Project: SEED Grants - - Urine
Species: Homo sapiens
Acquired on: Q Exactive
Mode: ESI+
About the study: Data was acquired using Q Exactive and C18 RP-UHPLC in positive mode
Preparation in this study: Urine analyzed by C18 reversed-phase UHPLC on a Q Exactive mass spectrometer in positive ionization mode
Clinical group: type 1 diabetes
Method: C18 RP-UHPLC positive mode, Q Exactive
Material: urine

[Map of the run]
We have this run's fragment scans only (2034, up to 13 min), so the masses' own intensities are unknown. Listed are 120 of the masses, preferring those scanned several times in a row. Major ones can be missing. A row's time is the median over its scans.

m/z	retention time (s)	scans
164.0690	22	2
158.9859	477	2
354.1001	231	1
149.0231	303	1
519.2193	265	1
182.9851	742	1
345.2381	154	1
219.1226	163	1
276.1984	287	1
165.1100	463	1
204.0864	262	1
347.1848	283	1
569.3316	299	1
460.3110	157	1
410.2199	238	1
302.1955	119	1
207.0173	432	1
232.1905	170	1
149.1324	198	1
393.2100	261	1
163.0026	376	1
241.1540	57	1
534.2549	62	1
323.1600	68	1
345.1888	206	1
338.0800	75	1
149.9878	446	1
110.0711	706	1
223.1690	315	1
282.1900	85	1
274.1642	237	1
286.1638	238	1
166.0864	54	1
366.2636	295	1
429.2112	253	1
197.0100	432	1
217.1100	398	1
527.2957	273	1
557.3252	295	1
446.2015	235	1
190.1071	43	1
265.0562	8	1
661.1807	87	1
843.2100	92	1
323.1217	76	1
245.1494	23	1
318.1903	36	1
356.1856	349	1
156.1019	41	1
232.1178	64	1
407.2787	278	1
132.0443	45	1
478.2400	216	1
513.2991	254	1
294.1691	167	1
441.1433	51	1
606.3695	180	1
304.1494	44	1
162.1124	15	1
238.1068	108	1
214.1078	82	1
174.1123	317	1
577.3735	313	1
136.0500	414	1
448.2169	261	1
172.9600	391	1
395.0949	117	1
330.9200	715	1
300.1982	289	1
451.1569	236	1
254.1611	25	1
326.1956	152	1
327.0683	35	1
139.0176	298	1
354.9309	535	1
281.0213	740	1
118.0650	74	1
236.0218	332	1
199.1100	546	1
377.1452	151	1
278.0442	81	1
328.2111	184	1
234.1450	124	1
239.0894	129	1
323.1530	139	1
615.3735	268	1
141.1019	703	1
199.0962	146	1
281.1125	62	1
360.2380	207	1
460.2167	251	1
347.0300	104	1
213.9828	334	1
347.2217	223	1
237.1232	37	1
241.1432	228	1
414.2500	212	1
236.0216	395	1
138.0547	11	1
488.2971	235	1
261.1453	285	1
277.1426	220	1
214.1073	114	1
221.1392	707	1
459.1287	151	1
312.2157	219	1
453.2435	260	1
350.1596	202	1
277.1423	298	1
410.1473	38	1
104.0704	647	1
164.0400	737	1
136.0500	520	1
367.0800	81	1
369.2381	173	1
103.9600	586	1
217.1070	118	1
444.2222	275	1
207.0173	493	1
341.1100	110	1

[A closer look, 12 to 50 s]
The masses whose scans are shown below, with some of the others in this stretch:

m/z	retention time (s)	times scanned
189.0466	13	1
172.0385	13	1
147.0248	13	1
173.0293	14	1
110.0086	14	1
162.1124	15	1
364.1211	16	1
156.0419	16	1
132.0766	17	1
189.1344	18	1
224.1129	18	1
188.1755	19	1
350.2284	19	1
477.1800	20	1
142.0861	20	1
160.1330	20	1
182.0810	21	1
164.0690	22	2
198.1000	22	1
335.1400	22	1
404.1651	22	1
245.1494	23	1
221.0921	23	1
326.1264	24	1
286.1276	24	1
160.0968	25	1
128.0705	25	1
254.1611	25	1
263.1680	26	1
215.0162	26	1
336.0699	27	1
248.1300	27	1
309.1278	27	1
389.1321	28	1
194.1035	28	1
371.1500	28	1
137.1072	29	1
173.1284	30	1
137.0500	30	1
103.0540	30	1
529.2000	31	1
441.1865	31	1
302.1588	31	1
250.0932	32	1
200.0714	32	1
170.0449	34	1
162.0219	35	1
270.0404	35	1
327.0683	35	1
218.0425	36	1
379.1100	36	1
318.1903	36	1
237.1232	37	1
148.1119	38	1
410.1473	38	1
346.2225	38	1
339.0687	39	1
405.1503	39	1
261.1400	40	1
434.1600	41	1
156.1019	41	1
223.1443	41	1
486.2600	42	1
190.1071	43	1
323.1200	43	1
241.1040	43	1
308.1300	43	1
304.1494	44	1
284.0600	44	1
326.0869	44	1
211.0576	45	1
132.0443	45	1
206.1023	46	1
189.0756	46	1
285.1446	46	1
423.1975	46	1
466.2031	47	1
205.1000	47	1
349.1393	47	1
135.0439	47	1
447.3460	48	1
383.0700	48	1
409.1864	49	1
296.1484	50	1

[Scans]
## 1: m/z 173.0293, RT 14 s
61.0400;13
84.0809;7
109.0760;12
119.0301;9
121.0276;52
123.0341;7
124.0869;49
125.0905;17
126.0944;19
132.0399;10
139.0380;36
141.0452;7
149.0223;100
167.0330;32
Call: Reads as inorganic or metal-containing ion. This scan alone may not settle the call.

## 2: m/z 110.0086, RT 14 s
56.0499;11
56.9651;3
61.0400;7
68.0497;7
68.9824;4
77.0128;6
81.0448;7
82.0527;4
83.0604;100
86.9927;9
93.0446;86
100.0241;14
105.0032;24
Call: No formula scored well. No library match.

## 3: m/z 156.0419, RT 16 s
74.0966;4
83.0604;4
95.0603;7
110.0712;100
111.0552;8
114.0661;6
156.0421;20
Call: No formula scored well. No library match.

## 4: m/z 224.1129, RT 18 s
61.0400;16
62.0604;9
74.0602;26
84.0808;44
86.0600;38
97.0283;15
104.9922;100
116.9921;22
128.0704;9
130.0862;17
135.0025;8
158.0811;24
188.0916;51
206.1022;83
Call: C8H18NO6+; most likely C8H17NO6 as [M+H]+. No structure assigned. Class: Organooxygen compounds.
Fragment ions: 62.0604 C2H8NO+; 74.0602 C3H8NO+; 84.0808 C5H10N+; 86.0600 C4H8NO+; 97.0283 C5H5O2+; 128.0704 C6H10NO2+; 130.0862 C6H12NO2+ loss of C2H6O4; 158.0811 C7H12NO3+; 188.0916 C8H14NO4+ loss of 2 H2O; 206.1022 C8H16NO5+ loss of H2O

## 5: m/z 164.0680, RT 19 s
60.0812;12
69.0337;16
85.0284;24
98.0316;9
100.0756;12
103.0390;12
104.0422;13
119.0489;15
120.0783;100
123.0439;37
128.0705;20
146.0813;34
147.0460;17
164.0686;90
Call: Best ion formula, uncertain: C7H11NNaO2+.
Fragment ions: 60.0812 C3H10N+; 69.0337 C4H5O+ loss of C3H6NNaO; 85.0284 C4H5O2+ loss of C3H6NNa; 100.0756 C5H10NO+ loss of C2HNaO; 120.0783 C6H11NNa+ loss of CO2; 123.0439 C7H7O2+; 128.0705 C6H10NO2+ loss of CHNa; 164.0686 C7H11NNaO2+ (precursor)

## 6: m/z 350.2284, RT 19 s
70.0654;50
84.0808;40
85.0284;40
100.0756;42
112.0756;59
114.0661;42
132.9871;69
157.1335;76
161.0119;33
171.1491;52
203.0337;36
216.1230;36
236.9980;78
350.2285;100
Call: By mass alone: 171.1491 C9H19N2O+, 157.1335 C8H17N2O+, 114.0661 C4H8N3O+, 112.0756 C6H10NO+, 100.0756 C5H10NO+, 85.0284 C4H5O2+, 84.0808 C5H10N+, 70.0654 C4H8N+. Possible markers: 84.0808 (lysine or pipecolate immonium), 70.0654 (proline immonium). No formula scored well. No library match.

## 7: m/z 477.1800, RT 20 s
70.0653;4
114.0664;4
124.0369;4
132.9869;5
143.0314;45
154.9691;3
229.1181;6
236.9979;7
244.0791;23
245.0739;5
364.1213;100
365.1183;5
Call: No formula scored well. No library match.

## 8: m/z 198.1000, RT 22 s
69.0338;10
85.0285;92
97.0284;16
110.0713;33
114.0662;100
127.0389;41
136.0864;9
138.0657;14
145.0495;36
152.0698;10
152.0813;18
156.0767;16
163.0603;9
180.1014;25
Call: By mass alone: 156.0767 C6H10N3O2+, 152.0813 C7H10N3O+, 138.0657 C6H8N3O+, 136.0864 C7H10N3+, 127.0389 C6H7O3+, 114.0662 C4H8N3O+, 110.0713 C5H8N3+. Possible markers: 110.0713 (histidine immonium). No formula scored well. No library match.

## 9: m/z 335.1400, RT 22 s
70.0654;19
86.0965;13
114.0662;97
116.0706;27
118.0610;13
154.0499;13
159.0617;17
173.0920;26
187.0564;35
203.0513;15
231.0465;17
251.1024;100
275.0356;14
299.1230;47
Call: By mass alone: 173.0920 C7H13N2O3+, 154.0499 C7H8NO3+, 116.0706 C5H10NO2+, 114.0662 C4H8N3O+, 86.0965 C5H12N+, 70.0654 C4H8N+. Possible markers: 70.0654 (proline immonium). No formula scored well. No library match.

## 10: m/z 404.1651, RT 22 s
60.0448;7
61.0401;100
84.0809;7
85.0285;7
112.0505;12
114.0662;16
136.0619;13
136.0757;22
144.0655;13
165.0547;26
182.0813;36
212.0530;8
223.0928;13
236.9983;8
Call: By mass alone: 144.0655 C6H10NO3+, 136.0757 C8H10NO+, 136.0619 C5H6N5+, 114.0662 C4H8N3O+, 112.0505 C4H6N3O+, 85.0285 C4H5O2+, 84.0809 C5H10N+, 60.0448 C2H6NO+. Possible markers: 136.0757 (tyrosine immonium). Formula candidates: C16H26N3O9+ 0.18. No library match.

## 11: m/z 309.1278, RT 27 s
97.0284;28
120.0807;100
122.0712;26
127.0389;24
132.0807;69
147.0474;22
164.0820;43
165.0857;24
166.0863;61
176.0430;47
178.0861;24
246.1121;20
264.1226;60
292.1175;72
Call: Best ion formula, uncertain: C11H21N2O8+. This scan alone may not settle the call.
Fragment ions: 97.0284 C5H5O2+; 120.0807 C8H10N+; 127.0389 C6H7O3+; 132.0807 C9H10N+; 166.0863 C9H12NO2+; 178.0861 C10H12NO2+
Candidates for C11H20N2O8 [M+H]+, with the chance of each: NC(=O)CCC(NCC(=O)C(O)C(O)C(O)CO)C(=O)O, p=30%; other, p=70%

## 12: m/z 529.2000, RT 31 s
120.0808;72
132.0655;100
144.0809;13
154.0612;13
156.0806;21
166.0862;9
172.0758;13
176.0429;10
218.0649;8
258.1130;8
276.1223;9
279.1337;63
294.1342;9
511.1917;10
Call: By mass alone: 156.0806 C11H10N+, 154.0612 C6H8N3O2+, 144.0809 C10H10N+, 132.0655 C5H10NO3+, 120.0808 C8H10N+. Possible markers: 120.0808 (phenylalanine immonium). Formula candidates: C19H29N8O10+ 0.15. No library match.

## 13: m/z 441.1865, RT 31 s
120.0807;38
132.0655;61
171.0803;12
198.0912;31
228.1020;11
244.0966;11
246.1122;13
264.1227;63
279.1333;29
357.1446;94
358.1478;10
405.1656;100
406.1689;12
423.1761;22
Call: C20H29N2O9+; most likely C20H28N2O9 as [M+H]+. No structure assigned. Class: Carboxylic acids and derivatives.
Fragment ions: 120.0807 C8H10N+; 132.0655 C5H10NO3+; 171.0803 C12H11O+; 198.0912 C13H12NO+; 228.1020 C14H14NO2+; 244.0966 C14H14NO3+; 246.1122 C14H16NO3+; 264.1227 C14H18NO4+; 279.1333 C14H19N2O4+; 357.1446 C19H21N2O5+; 405.1656 C20H25N2O7+ loss of 2 H2O; 423.1761 C20H27N2O8+ loss of H2O
Candidates for C20H28N2O9 [M+H]+, with the chance of each: O=C(CNC(Cc1ccccc1)C(=O)N1CC(O)CC1C(=O)O)C(O)C(O)C(O)CO (in silico), p=19%; other, p=81%

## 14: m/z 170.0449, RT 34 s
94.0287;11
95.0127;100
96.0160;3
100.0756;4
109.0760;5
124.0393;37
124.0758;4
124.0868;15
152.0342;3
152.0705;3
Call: C7H7NO4, seen as [M+H]+; assigned to N-(2-furoyl)glycine, O=C(O)CNC(=O)c1ccco1. Class: Carboxylic acids and derivatives.
Fragment ions: 94.0287 C5H4NO+ loss of C2H4O3; 95.0127 C5H3O2+ from *C(=O)c1ccco1; 124.0393 C6H6NO2+ loss of CH2O2
Candidates for C7H7NO4 [M+H]+, with the chance of each: N-(2-furoyl)glycine, O=C(O)CNC(=O)c1ccco1, p=94%; other, p=6%

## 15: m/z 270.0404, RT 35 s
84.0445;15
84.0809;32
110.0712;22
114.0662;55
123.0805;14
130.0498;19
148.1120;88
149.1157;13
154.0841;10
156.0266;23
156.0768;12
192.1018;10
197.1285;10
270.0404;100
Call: By mass alone: 130.0498 C5H8NO3+, 114.0662 C4H8N3O+, 110.0712 C5H8N3+, 84.0445 C4H6NO+. Possible markers: 110.0712 (histidine immonium), 84.0445 (glutamate or glutamine fragment). No formula scored well. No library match.

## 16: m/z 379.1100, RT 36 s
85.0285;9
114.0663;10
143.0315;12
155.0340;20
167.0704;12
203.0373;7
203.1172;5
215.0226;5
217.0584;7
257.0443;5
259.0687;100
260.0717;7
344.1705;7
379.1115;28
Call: C15H20N2NaO8+; most likely C15H20N2O8 as [M+Na]+. No structure assigned.
Fragment ions: 85.0285 C4H5O2+; 143.0315 C4H8NaO4+; 155.0340 C7H7O4+; 167.0704 C9H11O3+; 203.1172 C12H15N2O+; 217.0584 C9H10N2NaO3+; 257.0443 C14H9O5+; 259.0687 C11H12N2NaO4+; 379.1115 C15H20N2NaO8+ (precursor)

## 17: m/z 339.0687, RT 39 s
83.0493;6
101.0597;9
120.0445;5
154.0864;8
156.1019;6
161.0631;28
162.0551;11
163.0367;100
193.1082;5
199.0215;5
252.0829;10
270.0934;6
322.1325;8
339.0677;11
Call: Precursor loses C6H8O6 to 163.0367. By mass alone: 101.0597 C5H9O2+, 83.0493 C5H7O+. No formula scored well. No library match.

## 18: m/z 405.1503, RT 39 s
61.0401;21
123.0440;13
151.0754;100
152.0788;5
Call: Formula candidates: C16H25N2O10+ 0.63. The first would be C16H24N2O10 as [M+H]+. If C16H25N2O10+: assigned product ions: 151.0754 C9H11O2+, 123.0440 C7H7O2+. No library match.

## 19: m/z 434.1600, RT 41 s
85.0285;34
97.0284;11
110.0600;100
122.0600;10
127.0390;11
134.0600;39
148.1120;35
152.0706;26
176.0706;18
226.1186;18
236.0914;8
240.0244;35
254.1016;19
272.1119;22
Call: By mass alone: 152.0706 C8H10NO2+, 148.1120 C10H14N+, 127.0390 C6H7O3+, 122.0600 C7H8NO+, 110.0600 C6H8NO+, 97.0284 C5H5O2+, 85.0285 C4H5O2+. No formula scored well. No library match.

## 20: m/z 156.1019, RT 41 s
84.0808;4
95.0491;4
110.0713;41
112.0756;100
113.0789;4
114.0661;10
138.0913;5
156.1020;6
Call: C8H14NO2+; most likely C8H13NO2 as [M+H]+. No structure assigned.
Fragment ions: 84.0808 C5H10N+ loss of C3H4O2; 95.0491 C6H7O+ loss of C2H7NO; 112.0756 C6H10NO+ loss of C2H4O; 138.0913 C8H12NO+ loss of H2O; 156.1020 C8H14NO2+ (precursor)

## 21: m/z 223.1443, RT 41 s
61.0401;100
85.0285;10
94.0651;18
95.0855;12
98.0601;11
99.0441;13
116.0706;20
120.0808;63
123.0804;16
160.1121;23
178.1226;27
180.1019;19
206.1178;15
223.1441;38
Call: Best ion formula, uncertain: C12H19N2O2+.
Fragment ions: 85.0285 C4H5O2+; 94.0651 C6H8N+; 95.0855 C7H11+; 98.0601 C5H8NO+; 99.0441 C5H7O2+; 116.0706 C5H10NO2+; 120.0808 C8H10N+; 123.0804 C8H11O+; 160.1121 C11H14N+ loss of CH5NO2; 178.1226 C11H16NO+ loss of CH3NO; 180.1019 C10H14NO2+ loss of C2H5N; 206.1178 C12H16NO2+ loss of NH3; 223.1441 C12H19N2O2+ (precursor)

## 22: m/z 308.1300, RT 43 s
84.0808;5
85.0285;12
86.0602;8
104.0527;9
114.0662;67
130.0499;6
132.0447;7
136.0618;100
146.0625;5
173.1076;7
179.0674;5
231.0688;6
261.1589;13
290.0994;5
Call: By mass alone: 136.0618 C5H6N5+, 130.0499 C5H8NO3+, 86.0602 C4H8NO+, 85.0285 C4H5O2+, 84.0808 C5H10N+. Possible markers: 136.0618 (protonated adenine). No formula scored well. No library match.

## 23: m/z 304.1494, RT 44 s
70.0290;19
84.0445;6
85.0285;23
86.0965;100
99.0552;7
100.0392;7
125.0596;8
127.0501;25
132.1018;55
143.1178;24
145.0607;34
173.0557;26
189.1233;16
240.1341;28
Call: C12H22N3O6+; most likely C12H21N3O6 as [M+H]+. No structure assigned. Class: Polypeptides.
Fragment ions: 70.0290 C3H4NO+; 84.0445 C4H6NO+; 85.0285 C4H5O2+; 86.0965 C5H12N+; 99.0552 C4H7N2O+; 100.0392 C4H6NO2+; 125.0596 C7H9O2+; 127.0501 C5H7N2O2+; 132.1018 C6H14NO2+; 143.1178 C7H15N2O+; 145.0607 C5H9N2O3+; 173.0557 C6H9N2O4+; 189.1233 C8H17N2O3+; 240.1341 C11H18N3O3+ loss of CH2O2 + H2O
Candidates for C12H21N3O6 [M+H]+, with the chance of each: Asp-Gly-Leu, CC(C)CC(NC(=O)CNC(=O)C(N)CC(=O)O)C(=O)O, p=16%; Asp-Gly-Ile, CCC(C)C(NC(=O)CNC(=O)C(N)CC(=O)O)C(=O)O, p=9%; other, p=75%

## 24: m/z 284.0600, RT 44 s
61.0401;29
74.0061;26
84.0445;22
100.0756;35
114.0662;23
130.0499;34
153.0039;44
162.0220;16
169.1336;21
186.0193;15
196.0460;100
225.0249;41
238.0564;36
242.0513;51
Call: C9H18NO5S2+; most likely C9H17NO5S2 as [M+H]+. No structure assigned. Class: Carboxylic acids and derivatives.
Fragment ions: 74.0061 C2H4NS+; 84.0445 C4H6NO+; 100.0756 C5H10NO+; 130.0499 C5H8NO3+; 153.0039 C4H9O2S2+; 162.0220 C5H8NO3S+; 196.0460 C6H14NO2S2+ loss of C3H4O3; 225.0249 C7H13O4S2+ loss of C2H5NO; 238.0564 C8H16NO3S2+ loss of CH2O2; 242.0513 C7H16NO4S2+ loss of C2H2O
Candidates for C9H17NO5S2 [M+H]+, with the chance of each: CC(=O)NC(CSCCCS(C)(=O)=O)C(=O)O (in silico), p=13%; 2-acetamido-3-(2-ethylsulfonylethylsulfanyl)propanoic acid, CCS(=O)(=O)CCSCC(NC(C)=O)C(=O)O, p=6%; other, p=81%

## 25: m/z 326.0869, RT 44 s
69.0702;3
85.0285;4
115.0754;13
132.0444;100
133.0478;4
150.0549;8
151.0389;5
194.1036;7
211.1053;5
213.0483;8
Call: C14H16NO8+; most likely C14H15NO8 as [M+H]+. No structure assigned. Class: Organooxygen compounds.
Fragment ions: 115.0754 C6H11O2+; 132.0444 C8H6NO+; 150.0549 C8H8NO2+; 151.0389 C8H7O3+
Candidates for C14H15NO8 [M+H]+, with the chance of each: O=C1Nc2ccccc2C1OC1OC(C(=O)O)C(O)C(O)C1O (in silico), p=8%; Dihyroxy-1H-indole glucuronide I, O=C(O)C1OC(Oc2cc3[nH]ccc3cc2O)C(O)C(O)C1O, p=3%; other, p=89%

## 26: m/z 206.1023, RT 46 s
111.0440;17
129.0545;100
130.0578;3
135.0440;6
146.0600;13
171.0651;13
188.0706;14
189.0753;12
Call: C8H16NO5+; most likely C8H12O5 as [M+NH4]+. No structure assigned.
Fragment ions: 111.0440 C6H7O2+; 129.0545 C6H9O3+ loss of C2H7NO2; 135.0440 C8H7O2+; 171.0651 C8H11O4+ loss of H2O + NH3; 189.0753 C8H13O5+ loss of NH3
Candidates for C8H12O5 [M+NH4]+, with the chance of each: 2-[(2S,5R)-5-(carboxymethyl)oxolan-2-yl]acetic acid, O=C(O)CC1CCC(CC(=O)O)O1, p=28%; other, p=72%

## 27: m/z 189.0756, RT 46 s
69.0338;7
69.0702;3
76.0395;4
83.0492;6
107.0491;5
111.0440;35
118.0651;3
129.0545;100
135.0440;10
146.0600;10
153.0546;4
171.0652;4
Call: Elutes with scan 26, and the two masses fit one molecule, C8H12O5, as [M+NH4]+ there and [M+H]+ here. That would make the ion C8H13O5+.
Fragment ions: 69.0338 C4H5O+; 83.0492 C5H7O+; 107.0491 C7H7O+; 111.0440 C6H7O2+ loss of C2H6O3; 129.0545 C6H9O3+ loss of C2H4O2; 135.0440 C8H7O2+ loss of 3 H2O; 153.0546 C8H9O3+ loss of 2 H2O

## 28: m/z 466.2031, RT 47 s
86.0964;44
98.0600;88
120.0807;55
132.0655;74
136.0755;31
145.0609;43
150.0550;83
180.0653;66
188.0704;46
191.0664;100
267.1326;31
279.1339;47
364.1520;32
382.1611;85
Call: C18H32N3O11+; most likely C18H31N3O11 as [M+H]+. No structure assigned.
Fragment ions: 86.0964 C5H12N+; 98.0600 C5H8NO+; 120.0807 C8H10N+; 132.0655 C5H10NO3+; 136.0755 C8H10NO+; 145.0609 C5H9N2O3+; 150.0550 C8H8NO2+; 180.0653 C9H10NO3+; 188.0704 C11H10NO2+; 191.0664 C6H11N2O5+; 382.1611 C17H24N3O7+

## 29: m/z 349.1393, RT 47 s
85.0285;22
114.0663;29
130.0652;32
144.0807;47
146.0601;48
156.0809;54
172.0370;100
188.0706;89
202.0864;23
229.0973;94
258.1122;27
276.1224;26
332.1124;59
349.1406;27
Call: Ion formula C17H21N2O6+; adduct and structure open.
Fragment ions: 85.0285 C4H5O2+; 130.0652 C9H8N+; 144.0807 C10H10N+; 146.0601 C9H8NO+; 156.0809 C11H10N+; 172.0370 C7H8O5+•; 188.0706 C11H10NO2+; 202.0864 C12H12NO2+; 229.0973 C13H13N2O2+; 258.1122 C15H16NO3+ loss of C2H5NO3; 276.1224 C15H18NO4+ loss of C2H3NO2; 332.1124 C17H18NO6+ loss of NH3; 349.1406 C17H21N2O6+ (precursor)

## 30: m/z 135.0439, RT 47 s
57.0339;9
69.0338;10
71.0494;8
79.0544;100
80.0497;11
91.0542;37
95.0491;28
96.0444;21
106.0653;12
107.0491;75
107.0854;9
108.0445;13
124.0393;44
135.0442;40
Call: Ion formula C8H7O2+; adduct and structure open.
Fragment ions: 69.0338 C4H5O+ loss of C4H2O; 79.0544 C6H7+ loss of C2O2; 91.0542 C7H7+ loss of CO2; 107.0491 C7H7O+ loss of CO; 135.0442 C8H7O2+ (precursor)

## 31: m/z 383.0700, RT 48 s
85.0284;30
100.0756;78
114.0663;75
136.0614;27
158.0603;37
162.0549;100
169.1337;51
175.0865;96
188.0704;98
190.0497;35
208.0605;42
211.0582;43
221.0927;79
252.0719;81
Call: By mass alone: 169.1337 C9H17N2O+, 114.0663 C4H8N3O+, 100.0756 C5H10NO+, 85.0284 C4H5O2+. No formula scored well. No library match.

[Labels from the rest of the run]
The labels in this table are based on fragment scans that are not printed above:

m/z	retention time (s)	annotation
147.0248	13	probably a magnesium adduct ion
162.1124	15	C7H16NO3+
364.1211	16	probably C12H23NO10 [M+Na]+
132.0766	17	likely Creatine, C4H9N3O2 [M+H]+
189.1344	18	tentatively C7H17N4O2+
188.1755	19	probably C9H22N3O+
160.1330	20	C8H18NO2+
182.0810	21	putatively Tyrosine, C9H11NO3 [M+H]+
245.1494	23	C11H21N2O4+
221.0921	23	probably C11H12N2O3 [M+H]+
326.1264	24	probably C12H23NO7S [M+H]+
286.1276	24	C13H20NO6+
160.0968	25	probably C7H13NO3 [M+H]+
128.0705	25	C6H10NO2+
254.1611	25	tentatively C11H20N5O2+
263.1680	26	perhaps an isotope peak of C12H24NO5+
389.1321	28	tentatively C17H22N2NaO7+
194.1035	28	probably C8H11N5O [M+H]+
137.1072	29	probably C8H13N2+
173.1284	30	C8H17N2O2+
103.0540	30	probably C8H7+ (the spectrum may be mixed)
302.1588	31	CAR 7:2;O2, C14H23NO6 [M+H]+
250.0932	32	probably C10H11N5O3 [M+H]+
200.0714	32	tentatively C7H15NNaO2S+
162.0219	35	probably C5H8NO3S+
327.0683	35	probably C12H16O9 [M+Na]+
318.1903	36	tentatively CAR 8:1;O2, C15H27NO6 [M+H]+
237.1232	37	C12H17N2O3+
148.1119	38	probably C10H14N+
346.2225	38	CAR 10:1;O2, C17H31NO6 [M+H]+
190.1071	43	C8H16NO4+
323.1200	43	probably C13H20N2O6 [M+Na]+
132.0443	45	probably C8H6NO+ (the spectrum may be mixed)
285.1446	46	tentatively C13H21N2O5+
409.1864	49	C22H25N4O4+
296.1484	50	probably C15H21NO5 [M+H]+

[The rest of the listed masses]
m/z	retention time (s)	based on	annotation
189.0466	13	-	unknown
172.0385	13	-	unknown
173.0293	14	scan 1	probably an inorganic or metal-containing ion
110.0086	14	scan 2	unknown
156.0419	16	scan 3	unknown
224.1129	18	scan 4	probably C8H17NO6 [M+H]+
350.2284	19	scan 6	unknown
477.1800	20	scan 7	unknown
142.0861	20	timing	probably [M+H-H2O]+ of the molecule that gives 160.0968 (C7H13NO3)
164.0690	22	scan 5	tentatively C7H11NNaO2+
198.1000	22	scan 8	unknown
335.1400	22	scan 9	unknown
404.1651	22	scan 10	unknown
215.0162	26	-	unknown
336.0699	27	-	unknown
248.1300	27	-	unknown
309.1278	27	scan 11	tentatively C11H21N2O8+
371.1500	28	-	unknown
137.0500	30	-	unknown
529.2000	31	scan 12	unknown
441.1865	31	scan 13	probably C20H28N2O9 [M+H]+
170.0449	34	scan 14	N-(2-furoyl)glycine, C7H7NO4 [M+H]+
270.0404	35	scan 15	unknown
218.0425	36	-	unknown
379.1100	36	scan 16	probably C15H20N2O8 [M+Na]+
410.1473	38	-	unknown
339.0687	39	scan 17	unknown
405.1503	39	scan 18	unknown
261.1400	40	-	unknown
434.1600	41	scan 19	unknown
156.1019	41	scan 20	probably C8H13NO2 [M+H]+
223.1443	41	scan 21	tentatively C12H19N2O2+
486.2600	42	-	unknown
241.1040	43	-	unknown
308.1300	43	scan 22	unknown
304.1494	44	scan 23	probably C12H21N3O6 [M+H]+
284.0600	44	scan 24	probably C9H17NO5S2 [M+H]+
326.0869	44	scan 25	probably C14H15NO8 [M+H]+
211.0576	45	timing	probably [M+Na]+ of the molecule that gives 206.1023 (C8H12O5)
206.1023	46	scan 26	probably C8H12O5 [M+NH4]+
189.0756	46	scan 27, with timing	probably [M+H]+ of the molecule that gives 206.1023 (C8H12O5)
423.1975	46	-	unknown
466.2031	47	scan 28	probably C18H31N3O11 [M+H]+
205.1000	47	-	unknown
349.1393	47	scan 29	C17H21N2O6+
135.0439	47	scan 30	C8H7O2+
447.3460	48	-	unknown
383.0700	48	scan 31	unknown

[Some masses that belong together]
- At 25 s, 2 masses probably come from one molecule, C7H13NO3: 160.0968 [M+H]+ and 142.0861 [M+H-H2O]+.
- At 46 s, 3 masses probably come from one molecule, C8H12O5: 206.1023 [M+NH4]+, 189.0756 [M+H]+ and 211.0576 [M+Na]+.